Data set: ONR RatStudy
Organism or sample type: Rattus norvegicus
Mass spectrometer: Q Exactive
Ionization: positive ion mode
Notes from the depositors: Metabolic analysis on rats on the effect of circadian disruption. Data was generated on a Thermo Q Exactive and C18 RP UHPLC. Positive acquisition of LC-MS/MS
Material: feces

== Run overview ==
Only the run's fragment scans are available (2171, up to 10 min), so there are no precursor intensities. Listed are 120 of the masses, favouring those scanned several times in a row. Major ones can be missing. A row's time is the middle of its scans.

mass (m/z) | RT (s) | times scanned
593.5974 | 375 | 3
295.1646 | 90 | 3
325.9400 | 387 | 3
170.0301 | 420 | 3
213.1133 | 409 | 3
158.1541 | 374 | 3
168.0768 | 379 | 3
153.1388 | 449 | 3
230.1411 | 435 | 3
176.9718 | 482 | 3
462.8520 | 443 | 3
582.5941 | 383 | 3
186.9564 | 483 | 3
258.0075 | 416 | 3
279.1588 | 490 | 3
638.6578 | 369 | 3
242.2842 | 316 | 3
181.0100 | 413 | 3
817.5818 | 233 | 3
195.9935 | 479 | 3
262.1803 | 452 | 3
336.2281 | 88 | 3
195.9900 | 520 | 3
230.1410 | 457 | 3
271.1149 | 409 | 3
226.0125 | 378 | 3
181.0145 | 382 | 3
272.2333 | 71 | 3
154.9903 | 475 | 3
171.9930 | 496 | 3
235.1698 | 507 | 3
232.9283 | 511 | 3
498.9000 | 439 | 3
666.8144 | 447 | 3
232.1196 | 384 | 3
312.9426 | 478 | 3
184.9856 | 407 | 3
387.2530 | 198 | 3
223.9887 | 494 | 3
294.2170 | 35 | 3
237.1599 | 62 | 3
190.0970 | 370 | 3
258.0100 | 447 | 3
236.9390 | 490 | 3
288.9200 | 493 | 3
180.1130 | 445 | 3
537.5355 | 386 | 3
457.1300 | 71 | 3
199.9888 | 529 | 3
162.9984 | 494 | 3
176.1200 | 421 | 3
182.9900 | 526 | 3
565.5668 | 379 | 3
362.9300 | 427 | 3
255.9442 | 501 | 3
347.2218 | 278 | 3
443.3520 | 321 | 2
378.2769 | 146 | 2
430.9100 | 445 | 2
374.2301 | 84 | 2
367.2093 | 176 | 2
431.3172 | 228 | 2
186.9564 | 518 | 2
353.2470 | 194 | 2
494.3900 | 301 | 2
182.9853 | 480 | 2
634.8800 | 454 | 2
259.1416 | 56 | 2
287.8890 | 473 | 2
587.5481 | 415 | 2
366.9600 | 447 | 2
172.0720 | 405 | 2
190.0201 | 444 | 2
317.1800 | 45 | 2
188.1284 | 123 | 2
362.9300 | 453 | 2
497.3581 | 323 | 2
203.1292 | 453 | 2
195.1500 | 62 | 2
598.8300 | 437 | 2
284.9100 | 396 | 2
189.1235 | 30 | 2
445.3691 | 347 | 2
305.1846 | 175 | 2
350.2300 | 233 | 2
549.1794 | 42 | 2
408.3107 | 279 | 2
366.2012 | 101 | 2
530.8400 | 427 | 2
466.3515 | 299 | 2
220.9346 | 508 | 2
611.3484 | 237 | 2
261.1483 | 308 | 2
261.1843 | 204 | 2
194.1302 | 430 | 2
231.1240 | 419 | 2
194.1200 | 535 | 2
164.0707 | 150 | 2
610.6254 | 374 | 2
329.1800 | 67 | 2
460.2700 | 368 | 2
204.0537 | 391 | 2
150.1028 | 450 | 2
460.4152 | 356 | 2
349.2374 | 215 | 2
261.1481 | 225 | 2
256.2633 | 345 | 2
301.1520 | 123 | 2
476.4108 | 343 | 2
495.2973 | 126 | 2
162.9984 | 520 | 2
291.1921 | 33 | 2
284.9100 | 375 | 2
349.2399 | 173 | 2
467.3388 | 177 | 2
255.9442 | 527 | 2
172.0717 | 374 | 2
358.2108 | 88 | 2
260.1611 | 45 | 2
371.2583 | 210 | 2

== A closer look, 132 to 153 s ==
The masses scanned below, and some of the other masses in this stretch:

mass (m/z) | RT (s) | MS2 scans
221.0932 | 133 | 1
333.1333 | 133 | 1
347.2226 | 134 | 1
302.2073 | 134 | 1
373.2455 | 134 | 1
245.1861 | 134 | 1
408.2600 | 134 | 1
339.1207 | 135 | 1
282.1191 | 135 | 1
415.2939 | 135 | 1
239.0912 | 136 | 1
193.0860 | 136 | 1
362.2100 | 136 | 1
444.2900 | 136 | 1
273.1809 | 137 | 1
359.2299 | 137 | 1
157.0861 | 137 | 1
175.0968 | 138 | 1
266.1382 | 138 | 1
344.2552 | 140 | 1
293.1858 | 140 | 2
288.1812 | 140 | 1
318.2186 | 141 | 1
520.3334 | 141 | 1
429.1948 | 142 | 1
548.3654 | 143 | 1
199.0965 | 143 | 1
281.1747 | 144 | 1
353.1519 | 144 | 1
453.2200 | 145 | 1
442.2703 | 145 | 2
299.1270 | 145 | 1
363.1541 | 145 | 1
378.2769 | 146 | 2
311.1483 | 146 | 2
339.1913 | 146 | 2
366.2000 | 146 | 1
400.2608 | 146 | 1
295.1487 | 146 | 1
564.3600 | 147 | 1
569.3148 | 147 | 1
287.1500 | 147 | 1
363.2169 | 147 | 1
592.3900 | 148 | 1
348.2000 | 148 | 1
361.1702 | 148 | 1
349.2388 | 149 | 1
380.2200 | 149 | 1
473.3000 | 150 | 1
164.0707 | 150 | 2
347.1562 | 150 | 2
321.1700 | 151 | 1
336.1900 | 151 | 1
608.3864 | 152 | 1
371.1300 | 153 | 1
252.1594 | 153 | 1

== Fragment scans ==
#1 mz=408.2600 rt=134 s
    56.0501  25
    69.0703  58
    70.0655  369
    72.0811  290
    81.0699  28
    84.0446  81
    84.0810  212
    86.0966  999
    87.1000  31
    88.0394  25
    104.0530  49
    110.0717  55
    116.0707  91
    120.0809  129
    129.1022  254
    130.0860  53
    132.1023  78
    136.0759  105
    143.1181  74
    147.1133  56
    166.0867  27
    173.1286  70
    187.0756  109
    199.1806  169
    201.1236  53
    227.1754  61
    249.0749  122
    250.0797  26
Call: Small ions: 132.1023 C6H14NO2+, 120.0809 C8H10N+, 116.0707 C5H10NO2+, 86.0966 C5H12N+, 84.0810 C5H10N+, 84.0446 C4H6NO+, 72.0811 C4H10N+, 70.0655 C4H8N+, 69.0703 C5H9+. Commonly read as 86.0966 (leucine or isoleucine immonium), 84.0810 (lysine or pipecolate immonium), 70.0655 (proline immonium), though other structures fit.

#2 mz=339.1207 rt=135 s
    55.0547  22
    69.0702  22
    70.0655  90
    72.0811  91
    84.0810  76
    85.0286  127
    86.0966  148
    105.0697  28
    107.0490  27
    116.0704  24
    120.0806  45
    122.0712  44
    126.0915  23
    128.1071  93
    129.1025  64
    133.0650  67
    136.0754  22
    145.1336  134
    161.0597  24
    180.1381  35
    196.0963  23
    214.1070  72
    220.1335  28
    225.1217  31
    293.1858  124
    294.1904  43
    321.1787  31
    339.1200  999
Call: Small ions: 120.0806 C8H10N+, 116.0704 C5H10NO2+, 105.0697 C8H9+, 86.0966 C5H12N+, 85.0286 C4H5O2+, 84.0810 C5H10N+, 72.0811 C4H10N+, 70.0655 C4H8N+, 69.0702 C5H9+, 55.0547 C4H7+. Commonly read as 120.0806 (phenylalanine immonium), 86.0966 (leucine or isoleucine immonium), 84.0810 (lysine or pipecolate immonium), though other structures fit.

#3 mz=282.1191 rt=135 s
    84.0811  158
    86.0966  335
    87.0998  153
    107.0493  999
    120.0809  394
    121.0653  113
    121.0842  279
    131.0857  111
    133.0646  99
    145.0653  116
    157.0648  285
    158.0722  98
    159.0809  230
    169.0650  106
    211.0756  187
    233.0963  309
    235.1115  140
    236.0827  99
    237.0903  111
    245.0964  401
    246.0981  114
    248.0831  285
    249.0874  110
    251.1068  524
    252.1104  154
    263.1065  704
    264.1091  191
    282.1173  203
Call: Small ions: 86.0966 C5H12N+, 84.0811 C5H10N+. Commonly read as 86.0966 (leucine or isoleucine immonium), 84.0811 (lysine or pipecolate immonium), though other structures fit.

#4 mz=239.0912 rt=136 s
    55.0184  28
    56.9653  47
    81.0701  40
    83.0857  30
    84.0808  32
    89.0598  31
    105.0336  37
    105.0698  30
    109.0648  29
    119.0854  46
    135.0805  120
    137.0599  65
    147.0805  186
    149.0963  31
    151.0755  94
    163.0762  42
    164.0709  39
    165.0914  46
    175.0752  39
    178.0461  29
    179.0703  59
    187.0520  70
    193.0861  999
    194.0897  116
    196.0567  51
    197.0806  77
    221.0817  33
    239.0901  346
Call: Likely formula C12H14O5 ([M+H]+, ion C12H15O5+). (p = 0.78).
Peak formulas, by exact mass:
- 119.0854 C9H11+
- 135.0805 C9H11O+
- 137.0599 C8H9O2+
- 147.0805 C10H11O+ loss of C2H4O4
- 151.0755 C9H11O2+ loss of C3H4O3
- 163.0762 C10H11O2+ loss of C2H4O3
- 165.0914 C10H13O2+ loss of C2H2O3
- 179.0703 C10H11O3+ loss of C2H4O2
- 193.0861 C11H13O3+ loss of CH2O2
- 197.0806 C10H13O4+ loss of C2H2O
- 239.0901 C12H15O5+ precursor

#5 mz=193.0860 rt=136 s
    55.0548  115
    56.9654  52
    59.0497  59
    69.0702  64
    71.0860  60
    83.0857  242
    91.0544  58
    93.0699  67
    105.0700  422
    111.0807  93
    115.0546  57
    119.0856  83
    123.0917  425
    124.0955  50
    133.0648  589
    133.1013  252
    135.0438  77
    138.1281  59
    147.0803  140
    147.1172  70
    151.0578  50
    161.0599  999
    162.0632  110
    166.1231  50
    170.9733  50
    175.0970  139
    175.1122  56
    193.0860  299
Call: Composition C11H13O3+; not identified further. (p = 1.00).
Peak formulas, by exact mass:
- 55.0548 C4H7+
- 59.0497 C3H7O+
- 69.0702 C5H9+
- 91.0544 C7H7+
- 93.0699 C7H9+
- 105.0700 C8H9+ loss of C3H4O3
- 111.0807 C7H11O+ loss of C4H2O2
- 115.0546 C9H7+ loss of C2H6O3
- 119.0856 C9H11+ loss of C2H2O3
- 133.0648 C9H9O+ loss of C2H4O2
- 135.0438 C8H7O2+ loss of C3H6O
- 147.0803 C10H11O+ loss of CH2O2
- 161.0599 C10H9O2+ loss of CH4O
- 193.0860 C11H13O3+ precursor

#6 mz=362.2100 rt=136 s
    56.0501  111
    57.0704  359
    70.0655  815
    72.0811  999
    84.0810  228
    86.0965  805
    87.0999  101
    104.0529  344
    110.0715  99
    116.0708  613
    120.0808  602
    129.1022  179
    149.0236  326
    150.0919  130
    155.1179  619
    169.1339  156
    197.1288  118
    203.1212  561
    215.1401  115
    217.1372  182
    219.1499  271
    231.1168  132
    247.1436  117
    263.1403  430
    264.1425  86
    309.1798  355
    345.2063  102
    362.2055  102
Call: Likely formula C19H27N3O4 ([M+H]+, ion C19H28N3O4+). (p = 0.76).
Candidates for C19H27N3O4 [M+H]+, with the chance of each:
- Pro-Phe-Val, CC(C)C(NC(=O)C(Cc1ccccc1)NC(=O)C1CCCN1)C(=O)O (9%)
- Phe-Pro-Val, CC(C)C(NC(=O)C1CCCN1C(=O)C(N)Cc1ccccc1)C(=O)O (3%)
- none of these (88%)
Peak formulas, by exact mass:
- 56.0501 C3H6N+
- 57.0704 C4H9+
- 70.0655 C4H8N+
- 72.0811 C4H10N+
- 84.0810 C5H10N+
- 86.0965 C5H12N+
- 110.0715 C5H8N3+
- 116.0708 C5H10NO2+
- 120.0808 C8H10N+
- 129.1022 C6H13N2O+
- 149.0236 C8H5O3+
- 150.0919 C9H12NO+
- 155.1179 C8H15N2O+
- 169.1339 C9H17N2O+
- 197.1288 C10H17N2O2+
- 215.1401 C10H19N2O3+
- 219.1499 C13H19N2O+
- 231.1168 C18H15+
- 247.1436 C14H19N2O2+
- 263.1403 C14H19N2O3+ loss of C5H9NO
- 309.1798 C16H25N2O4+ loss of C3H3N
- 345.2063 C19H27N3O3+•
- 362.2055 C19H28N3O4+ precursor

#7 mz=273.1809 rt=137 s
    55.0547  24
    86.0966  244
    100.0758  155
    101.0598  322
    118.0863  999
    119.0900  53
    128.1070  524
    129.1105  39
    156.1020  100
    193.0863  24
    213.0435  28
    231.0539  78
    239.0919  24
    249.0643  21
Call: Likely formula C13H24N2O4 ([M+H]+, ion C13H25N2O4+). (p = 0.98). Likely class: Carboxylic acids and derivatives.
Peak formulas, by exact mass:
- 86.0966 C5H12N+
- 100.0758 C5H10NO+
- 101.0598 C5H9O2+
- 118.0863 C5H12NO2+
- 128.1070 C7H14NO+
- 156.1020 C8H14NO2+

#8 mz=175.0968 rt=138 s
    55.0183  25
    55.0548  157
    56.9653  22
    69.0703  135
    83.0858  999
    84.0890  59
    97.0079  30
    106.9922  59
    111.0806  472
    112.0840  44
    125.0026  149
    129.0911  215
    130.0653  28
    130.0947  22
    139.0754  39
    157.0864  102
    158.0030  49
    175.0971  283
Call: Suberic acid, C8H14O4, [M+H]+, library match (level 2). SMILES O=C(O)CCCCCCC(=O)O Shorthand FA 8:1;O2.
Peak formulas, by exact mass:
- 55.0183 C3H3O+
- 55.0548 C4H7+
- 69.0703 C5H9+
- 83.0858 C6H11+ loss of C2H4O4
- 111.0806 C7H11O+ loss of CH2O2 + H2O
- 129.0911 C7H13O2+ loss of CH2O2
- 139.0754 C8H11O2+ loss of 2 H2O
- 157.0864 C8H13O3+ loss of H2O
- 175.0971 C8H15O4+ precursor

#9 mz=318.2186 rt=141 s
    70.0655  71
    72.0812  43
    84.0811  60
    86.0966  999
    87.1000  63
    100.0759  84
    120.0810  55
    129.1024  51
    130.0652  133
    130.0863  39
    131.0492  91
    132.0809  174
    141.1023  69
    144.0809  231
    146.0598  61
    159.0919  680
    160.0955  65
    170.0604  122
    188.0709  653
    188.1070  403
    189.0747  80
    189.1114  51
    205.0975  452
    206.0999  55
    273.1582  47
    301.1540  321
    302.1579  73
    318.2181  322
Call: Small ions: 159.0919 C10H11N2+, 144.0809 C10H10N+, 132.0809 C9H10N+, 130.0652 C9H8N+, 120.0810 C8H10N+, 86.0966 C5H12N+, 84.0811 C5H10N+, 70.0655 C4H8N+. Commonly read as 159.0919 (tryptophan immonium), 86.0966 (leucine or isoleucine immonium), though other structures fit. Ranked ion formulas (unconfirmed): C18H28N3O2+, score 0.11.

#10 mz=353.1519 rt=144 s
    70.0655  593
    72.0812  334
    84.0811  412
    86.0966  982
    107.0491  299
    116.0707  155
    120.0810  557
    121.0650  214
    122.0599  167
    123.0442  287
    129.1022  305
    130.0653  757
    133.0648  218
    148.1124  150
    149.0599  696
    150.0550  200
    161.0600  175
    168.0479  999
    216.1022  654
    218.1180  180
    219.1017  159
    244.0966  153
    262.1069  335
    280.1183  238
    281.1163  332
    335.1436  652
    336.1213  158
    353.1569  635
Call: Small ions: 148.1124 C10H14N+, 130.0653 C9H8N+, 120.0810 C8H10N+, 116.0707 C5H10NO2+, 86.0966 C5H12N+, 84.0811 C5H10N+, 72.0812 C4H10N+, 70.0655 C4H8N+. Commonly read as 130.0653 (indole methylene), 120.0810 (phenylalanine immonium), 86.0966 (leucine or isoleucine immonium), though other structures fit. Ranked ion formulas (unconfirmed): C17H25N2O4S+, score 0.41.

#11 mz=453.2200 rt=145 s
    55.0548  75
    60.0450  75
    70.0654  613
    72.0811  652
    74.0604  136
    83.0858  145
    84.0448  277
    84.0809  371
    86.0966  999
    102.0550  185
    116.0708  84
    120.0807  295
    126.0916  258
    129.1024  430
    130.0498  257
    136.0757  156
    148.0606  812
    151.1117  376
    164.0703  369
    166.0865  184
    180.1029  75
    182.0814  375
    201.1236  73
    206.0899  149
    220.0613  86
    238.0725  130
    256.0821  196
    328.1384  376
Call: Tentative composition C22H33N2O8+. This scan alone may not settle the call. (p = 0.70).
Peak formulas, by exact mass:
- 55.0548 C4H7+
- 60.0450 C2H6NO+
- 70.0654 C4H8N+
- 72.0811 C4H10N+
- 74.0604 C3H8NO+
- 83.0858 C6H11+
- 84.0448 C4H6NO+
- 84.0809 C5H10N+
- 86.0966 C5H12N+
- 102.0550 C4H8NO2+
- 116.0708 C5H10NO2+
- 120.0807 C8H10N+
- 126.0916 C7H12NO+
- 129.1024 C6H13N2O+
- 130.0498 C5H8NO3+
- 136.0757 C8H10NO+
- 148.0606 C5H10NO4+
- 151.1117 C10H15O+
- 164.0703 C9H10NO2+
- 166.0865 C9H12NO2+
- 180.1029 C10H14NO2+
- 182.0814 C9H12NO3+
- 201.1236 C9H17N2O3+
- 220.0613 C11H10NO4+
- 238.0725 C11H12NO5+
- 256.0821 C11H14NO6+
- 328.1384 C15H22NO7+

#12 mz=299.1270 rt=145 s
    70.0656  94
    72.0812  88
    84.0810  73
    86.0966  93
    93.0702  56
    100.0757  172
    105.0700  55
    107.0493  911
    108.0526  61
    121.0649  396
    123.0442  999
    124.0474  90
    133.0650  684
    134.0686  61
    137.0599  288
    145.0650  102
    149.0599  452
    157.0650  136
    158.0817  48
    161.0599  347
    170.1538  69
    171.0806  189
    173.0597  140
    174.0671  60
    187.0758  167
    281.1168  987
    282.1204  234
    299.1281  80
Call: Likely formula C18H18O4 ([M+H]+, ion C18H19O4+). (p = 0.78).
Candidates for C18H18O4 [M+H]+, with the chance of each:
- Enterolactone, O=C1OCC(Cc2cccc(O)c2)C1Cc1cccc(O)c1 (40%)
- none of these (60%)
Peak formulas, by exact mass:
- 93.0702 C7H9+
- 105.0700 C8H9+
- 107.0493 C7H7O+
- 121.0649 C8H9O+
- 123.0442 C7H7O2+
- 133.0650 C9H9O+
- 137.0599 C8H9O2+
- 145.0650 C10H9O+
- 149.0599 C9H9O2+
- 157.0650 C11H9O+
- 161.0599 C10H9O2+
- 171.0806 C12H11O+
- 173.0597 C11H9O2+
- 187.0758 C12H11O2+
- 281.1168 C18H17O3+ loss of H2O
- 299.1281 C18H19O4+ precursor

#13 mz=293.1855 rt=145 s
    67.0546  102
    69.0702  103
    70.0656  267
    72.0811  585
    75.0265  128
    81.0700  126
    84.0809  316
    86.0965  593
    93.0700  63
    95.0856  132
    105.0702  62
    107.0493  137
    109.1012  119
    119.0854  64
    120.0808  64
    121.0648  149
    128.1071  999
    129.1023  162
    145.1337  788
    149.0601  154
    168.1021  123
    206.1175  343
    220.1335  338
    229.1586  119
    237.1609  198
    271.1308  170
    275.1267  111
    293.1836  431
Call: Likely formula C16H24N2O3 ([M+H]+, ion C16H25N2O3+). (p = 0.89).
Peak formulas, by exact mass:
- 67.0546 C5H7+
- 69.0702 C5H9+
- 70.0656 C4H8N+
- 72.0811 C4H10N+
- 81.0700 C6H9+
- 84.0809 C5H10N+
- 86.0965 C5H12N+
- 93.0700 C7H9+
- 95.0856 C7H11+
- 105.0702 C8H9+
- 107.0493 C7H7O+
- 109.1012 C8H13+
- 119.0854 C9H11+
- 120.0808 C8H10N+
- 121.0648 C8H9O+
- 128.1071 C7H14NO+
- 129.1023 C6H13N2O+
- 145.1337 C7H17N2O+
- 149.0601 C9H9O2+
- 168.1021 C9H14NO2+
- 206.1175 C12H16NO2+ loss of C4H9NO
- 220.1335 C13H18NO2+ loss of C3H7NO
- 237.1609 C13H21N2O2+ loss of C3H4O
- 293.1836 C16H25N2O3+ precursor

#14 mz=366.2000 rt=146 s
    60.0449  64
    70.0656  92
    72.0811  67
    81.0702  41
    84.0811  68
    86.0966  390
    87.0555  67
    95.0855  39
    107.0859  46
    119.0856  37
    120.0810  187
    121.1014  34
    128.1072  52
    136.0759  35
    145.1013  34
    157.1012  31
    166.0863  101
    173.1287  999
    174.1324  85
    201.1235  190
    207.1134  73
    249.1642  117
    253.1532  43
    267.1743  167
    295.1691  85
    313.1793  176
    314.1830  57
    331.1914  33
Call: Likely formula C18H27N3O5 ([M+H]+, ion C18H28N3O5+). (p = 0.97). Likely class: Polypeptides.
Candidates for C18H27N3O5 [M+H]+, with the chance of each:
- Ser-Ile-Phe, CCC(C)C(NC(=O)C(N)CO)C(=O)NC(Cc1ccccc1)C(=O)O (23%)
- Ser-Leu-Phe, CC(C)CC(NC(=O)C(N)CO)C(=O)NC(Cc1ccccc1)C(=O)O (13%)
- none of these (64%)
Peak formulas, by exact mass:
- 60.0449 C2H6NO+
- 70.0656 C4H8N+
- 72.0811 C4H10N+
- 81.0702 C6H9+
- 84.0811 C5H10N+
- 86.0966 C5H12N+
- 87.0555 C3H7N2O+
- 107.0859 C8H11+
- 120.0810 C8H10N+
- 128.1072 C7H14NO+
- 166.0863 C9H12NO2+
- 173.1287 C8H17N2O2+
- 201.1235 C9H17N2O3+
- 207.1134 C11H15N2O2+
- 267.1743 C17H21N3+•
- 313.1793 C18H23N3O2+•

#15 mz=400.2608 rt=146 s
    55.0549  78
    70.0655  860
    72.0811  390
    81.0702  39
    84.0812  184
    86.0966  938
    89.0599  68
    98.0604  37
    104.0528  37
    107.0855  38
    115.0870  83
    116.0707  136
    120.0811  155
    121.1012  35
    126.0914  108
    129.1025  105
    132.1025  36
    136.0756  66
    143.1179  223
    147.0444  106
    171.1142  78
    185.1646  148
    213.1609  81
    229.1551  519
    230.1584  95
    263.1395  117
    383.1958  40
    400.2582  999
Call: Small ions: 120.0811 C8H10N+, 116.0707 C5H10NO2+, 115.0870 C5H11N2O+, 89.0599 C4H9O2+, 86.0966 C5H12N+, 84.0812 C5H10N+, 72.0811 C4H10N+, 70.0655 C4H8N+, 55.0549 C4H7+. Commonly read as 120.0811 (phenylalanine immonium), 86.0966 (leucine or isoleucine immonium), 84.0812 (lysine or pipecolate immonium), though other structures fit. Ranked ion formulas (unconfirmed): C23H34N3O3+, score 0.10.

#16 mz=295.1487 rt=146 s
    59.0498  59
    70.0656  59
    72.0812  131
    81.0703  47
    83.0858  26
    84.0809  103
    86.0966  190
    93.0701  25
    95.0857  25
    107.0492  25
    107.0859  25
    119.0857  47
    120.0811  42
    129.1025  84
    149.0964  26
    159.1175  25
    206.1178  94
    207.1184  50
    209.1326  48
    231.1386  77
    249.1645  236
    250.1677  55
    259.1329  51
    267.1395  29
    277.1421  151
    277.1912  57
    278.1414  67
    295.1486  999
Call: Small ions: 159.1175 C12H15+, 129.1025 C6H13N2O+, 120.0811 C8H10N+, 119.0857 C9H11+, 107.0859 C8H11+, 95.0857 C7H11+, 93.0701 C7H9+, 86.0966 C5H12N+, 84.0809 C5H10N+, 83.0858 C6H11+, 81.0703 C6H9+, 72.0812 C4H10N+, 70.0656 C4H8N+, 59.0498 C3H7O+. Commonly read as 120.0811 (phenylalanine immonium), 86.0966 (leucine or isoleucine immonium), 84.0809 (lysine or pipecolate immonium), though other structures fit.

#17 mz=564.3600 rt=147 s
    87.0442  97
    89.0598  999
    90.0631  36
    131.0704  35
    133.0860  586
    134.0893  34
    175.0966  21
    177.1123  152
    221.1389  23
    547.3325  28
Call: Neutral formula C24H50O13 ([M+NH4]+); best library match dodecaethylene glycol, SMILES OCCOCCOCCOCCOCCOCCOCCOCCOCCOCCOCCOCCO. Isomers are not excluded. (Organic oxygen compounds / Organooxygen compounds).
Peak formulas, by exact mass:
- 87.0442 C4H7O2+
- 89.0598 C4H9O2+ (*CCOCCO)
- 131.0704 C6H11O3+
- 133.0860 C6H13O3+ (*CCOCCOCCO)
- 175.0966 C8H15O4+
- 177.1123 C8H17O4+ (*CCOCCOCCOCCO)
- 221.1389 C10H21O5+ (*CCOCCOCCOCCOCCO)
- 547.3325 C24H51O13+ loss of NH3

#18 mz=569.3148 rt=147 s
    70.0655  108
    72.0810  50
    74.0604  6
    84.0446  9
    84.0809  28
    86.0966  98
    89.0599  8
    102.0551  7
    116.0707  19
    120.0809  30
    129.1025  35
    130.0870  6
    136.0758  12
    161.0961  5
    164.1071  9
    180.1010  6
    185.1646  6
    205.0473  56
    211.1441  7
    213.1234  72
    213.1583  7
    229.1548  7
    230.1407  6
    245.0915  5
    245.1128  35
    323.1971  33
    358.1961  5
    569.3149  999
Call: Appears at about the same time as scan 17, and the two masses fit one molecule, C24H50O13, as [M+NH4]+ there and [M+Na]+ here. From this scan alone: Small ions: 130.0870 C6H12NO2+, 120.0809 C8H10N+, 116.0707 C5H10NO2+, 102.0551 C4H8NO2+, 89.0599 C4H9O2+, 86.0966 C5H12N+, 84.0809 C5H10N+, 84.0446 C4H6NO+, 74.0604 C3H8NO+, 72.0810 C4H10N+, 70.0655 C4H8N+. Commonly read as 120.0809 (phenylalanine immonium), 86.0966 (leucine or isoleucine immonium), 84.0809 (lysine or pipecolate immonium), though other structures fit.

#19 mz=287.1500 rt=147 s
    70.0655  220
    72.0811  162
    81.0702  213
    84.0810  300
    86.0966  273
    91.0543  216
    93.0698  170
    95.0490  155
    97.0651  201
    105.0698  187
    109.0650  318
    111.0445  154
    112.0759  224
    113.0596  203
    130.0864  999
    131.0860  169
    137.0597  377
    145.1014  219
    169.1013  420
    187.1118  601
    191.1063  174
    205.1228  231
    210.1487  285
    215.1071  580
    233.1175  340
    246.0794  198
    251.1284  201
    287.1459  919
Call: Losses from the precursor: 2 H2O to 251.1284. Ranked ion formulas (unconfirmed): C15H19N4O2+, score 0.51. The first would be C15H18N4O2 as [M+H]+. If C15H19N4O2+: assigned ions: 251.1284 C15H15N4+, 205.1228 C13H17O2+, 191.1063 C12H15O2+, 187.1118 C13H15O+, 169.1013 C13H13+, 145.1014 C11H13+, 137.0597 C8H9O2+, 131.0860 C10H11+, 130.0864 C6H12NO2+, 113.0596 C6H9O2+, 112.0759 C6H10NO+, 111.0445 C6H7O2+, 109.0650 C7H9O+, 105.0698 C8H9+, 97.0651 C6H9O+, 95.0490 C6H7O+, 93.0698 C7H9+, 91.0543 C7H7+, 86.0966 C5H12N+, 84.0810 C5H10N+, 81.0702 C6H9+, 72.0811 C4H10N+, 70.0655 C4H8N+.

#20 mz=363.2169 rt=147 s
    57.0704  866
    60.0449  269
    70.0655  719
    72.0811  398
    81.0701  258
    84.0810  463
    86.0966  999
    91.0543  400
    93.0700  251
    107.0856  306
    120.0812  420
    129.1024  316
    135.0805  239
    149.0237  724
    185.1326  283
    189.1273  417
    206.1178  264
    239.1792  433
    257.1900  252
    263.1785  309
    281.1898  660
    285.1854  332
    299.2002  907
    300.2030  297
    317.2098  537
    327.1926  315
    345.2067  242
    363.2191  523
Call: Losses from the precursor: H2O to 345.2067, CH2O2 + H2O to 299.2002. Small ions: 120.0812 C8H10N+, 107.0856 C8H11+, 93.0700 C7H9+, 91.0543 C7H7+, 86.0966 C5H12N+, 84.0810 C5H10N+, 81.0701 C6H9+, 72.0811 C4H10N+, 70.0655 C4H8N+, 60.0449 C2H6NO+, 57.0704 C4H9+. Commonly read as 120.0812 (phenylalanine immonium), 91.0543 (benzyl or tropylium), 86.0966 (leucine or isoleucine immonium), though other structures fit.

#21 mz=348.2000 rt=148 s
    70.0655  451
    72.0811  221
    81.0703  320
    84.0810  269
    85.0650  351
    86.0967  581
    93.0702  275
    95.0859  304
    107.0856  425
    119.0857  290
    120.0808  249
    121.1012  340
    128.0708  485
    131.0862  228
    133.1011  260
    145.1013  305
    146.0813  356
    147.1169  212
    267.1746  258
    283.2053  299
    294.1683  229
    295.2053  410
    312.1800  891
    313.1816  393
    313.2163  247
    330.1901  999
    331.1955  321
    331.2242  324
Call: Losses from the precursor: H2O to 330.1901, 2 H2O to 312.1800, 3 H2O to 294.1683. Ranked ion formulas (unconfirmed): C16H30NO7+, score 0.63; C14H31NNaO7+, score 0.25; C20H30NO2S+, score 0.11. The first would be C16H29NO7 as [M+H]+. If C16H30NO7+: peaks explained: 330.1901 C16H28NO6+, 312.1800 C16H26NO5+, 147.1169 C11H15+, 146.0813 C6H12NO3+, 145.1013 C11H13+, 133.1011 C10H13+, 131.0862 C10H11+, 128.0708 C6H10NO2+, 121.1012 C9H13+, 120.0808 C8H10N+, 119.0857 C9H11+, 107.0856 C8H11+, 95.0859 C7H11+, 93.0702 C7H9+, 86.0967 C5H12N+, 85.0650 C5H9O+, 84.0810 C5H10N+, 81.0703 C6H9+, 72.0811 C4H10N+, 70.0655 C4H8N+.

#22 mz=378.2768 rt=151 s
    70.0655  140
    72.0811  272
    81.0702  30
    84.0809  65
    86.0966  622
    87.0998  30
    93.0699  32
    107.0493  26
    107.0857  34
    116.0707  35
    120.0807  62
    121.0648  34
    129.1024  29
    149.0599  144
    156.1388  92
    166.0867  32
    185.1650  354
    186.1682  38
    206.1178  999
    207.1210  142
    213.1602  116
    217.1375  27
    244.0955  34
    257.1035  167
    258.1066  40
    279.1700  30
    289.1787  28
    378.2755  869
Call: Tentative composition C21H36N3O3+. This scan alone may not settle the call. (p = 0.69).
Peak formulas, by exact mass:
- 70.0655 C4H8N+
- 72.0811 C4H10N+
- 84.0809 C5H10N+
- 86.0966 C5H12N+
- 120.0807 C8H10N+
- 149.0599 C9H9O2+
- 156.1388 C9H18NO+
- 185.1650 C10H21N2O+
- 206.1178 C12H16NO2+
- 213.1602 C11H21N2O2+
- 378.2755 C21H36N3O3+ precursor

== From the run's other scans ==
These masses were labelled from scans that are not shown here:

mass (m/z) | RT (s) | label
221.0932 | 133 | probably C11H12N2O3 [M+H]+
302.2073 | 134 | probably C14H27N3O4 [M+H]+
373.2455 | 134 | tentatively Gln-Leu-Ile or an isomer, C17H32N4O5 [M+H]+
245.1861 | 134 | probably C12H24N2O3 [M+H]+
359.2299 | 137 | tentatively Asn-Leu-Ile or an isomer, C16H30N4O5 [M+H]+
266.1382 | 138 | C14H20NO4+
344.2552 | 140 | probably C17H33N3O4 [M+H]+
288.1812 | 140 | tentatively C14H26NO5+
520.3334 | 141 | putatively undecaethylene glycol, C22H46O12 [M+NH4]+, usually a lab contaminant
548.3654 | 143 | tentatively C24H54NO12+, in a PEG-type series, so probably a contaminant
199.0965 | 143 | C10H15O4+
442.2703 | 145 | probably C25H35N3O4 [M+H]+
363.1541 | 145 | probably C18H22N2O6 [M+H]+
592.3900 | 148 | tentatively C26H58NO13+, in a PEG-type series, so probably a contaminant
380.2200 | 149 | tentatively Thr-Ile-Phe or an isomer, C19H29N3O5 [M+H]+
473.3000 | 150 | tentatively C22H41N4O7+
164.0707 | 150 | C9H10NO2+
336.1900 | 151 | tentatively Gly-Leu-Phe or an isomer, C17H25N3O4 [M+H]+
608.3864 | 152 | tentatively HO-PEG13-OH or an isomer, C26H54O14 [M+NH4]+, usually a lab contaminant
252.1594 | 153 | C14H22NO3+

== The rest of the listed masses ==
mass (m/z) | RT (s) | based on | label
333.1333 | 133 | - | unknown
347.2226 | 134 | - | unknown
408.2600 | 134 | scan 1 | unknown
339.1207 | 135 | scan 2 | unknown
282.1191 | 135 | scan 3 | unknown
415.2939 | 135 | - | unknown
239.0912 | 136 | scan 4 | probably C12H14O5 [M+H]+
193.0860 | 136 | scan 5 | C11H13O3+
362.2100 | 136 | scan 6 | probably C19H27N3O4 [M+H]+
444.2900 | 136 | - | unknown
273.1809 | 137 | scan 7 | probably C13H24N2O4 [M+H]+
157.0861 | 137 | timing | probably [M+H-H2O]+ of the molecule that gives 175.0968 (putatively Suberic acid)
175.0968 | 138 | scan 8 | putatively Suberic acid, C8H14O4 [M+H]+
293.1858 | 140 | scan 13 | probably C16H24N2O3 [M+H]+
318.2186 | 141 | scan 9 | unknown
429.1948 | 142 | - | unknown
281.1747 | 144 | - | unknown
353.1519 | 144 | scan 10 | unknown
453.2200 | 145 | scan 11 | tentatively C22H33N2O8+
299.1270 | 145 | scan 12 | probably C18H18O4 [M+H]+
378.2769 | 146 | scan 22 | tentatively C21H36N3O3+
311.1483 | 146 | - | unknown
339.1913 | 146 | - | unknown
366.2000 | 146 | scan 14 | probably C18H27N3O5 [M+H]+
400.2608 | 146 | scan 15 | unknown
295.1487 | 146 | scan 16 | unknown
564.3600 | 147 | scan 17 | putatively dodecaethylene glycol, C24H50O13 [M+NH4]+, usually a lab contaminant
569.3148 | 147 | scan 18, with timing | probably [M+Na]+ of the molecule that gives 564.3600 (putatively dodecaethylene glycol), usually a lab contaminant
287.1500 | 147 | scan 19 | unknown
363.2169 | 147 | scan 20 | unknown
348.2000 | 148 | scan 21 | unknown
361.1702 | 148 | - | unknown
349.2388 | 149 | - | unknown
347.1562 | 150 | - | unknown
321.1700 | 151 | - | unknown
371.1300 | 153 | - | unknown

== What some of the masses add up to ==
- At 138 s, 2 masses probably come from one molecule, putatively Suberic acid (C8H14O4): 175.0968 [M+H]+ and 157.0861 [M+H-H2O]+.
- At 147 s, 2 masses probably come from one molecule, putatively dodecaethylene glycol (C24H50O13), usually a lab contaminant: 564.3600 [M+NH4]+ and 569.3148 [M+Na]+.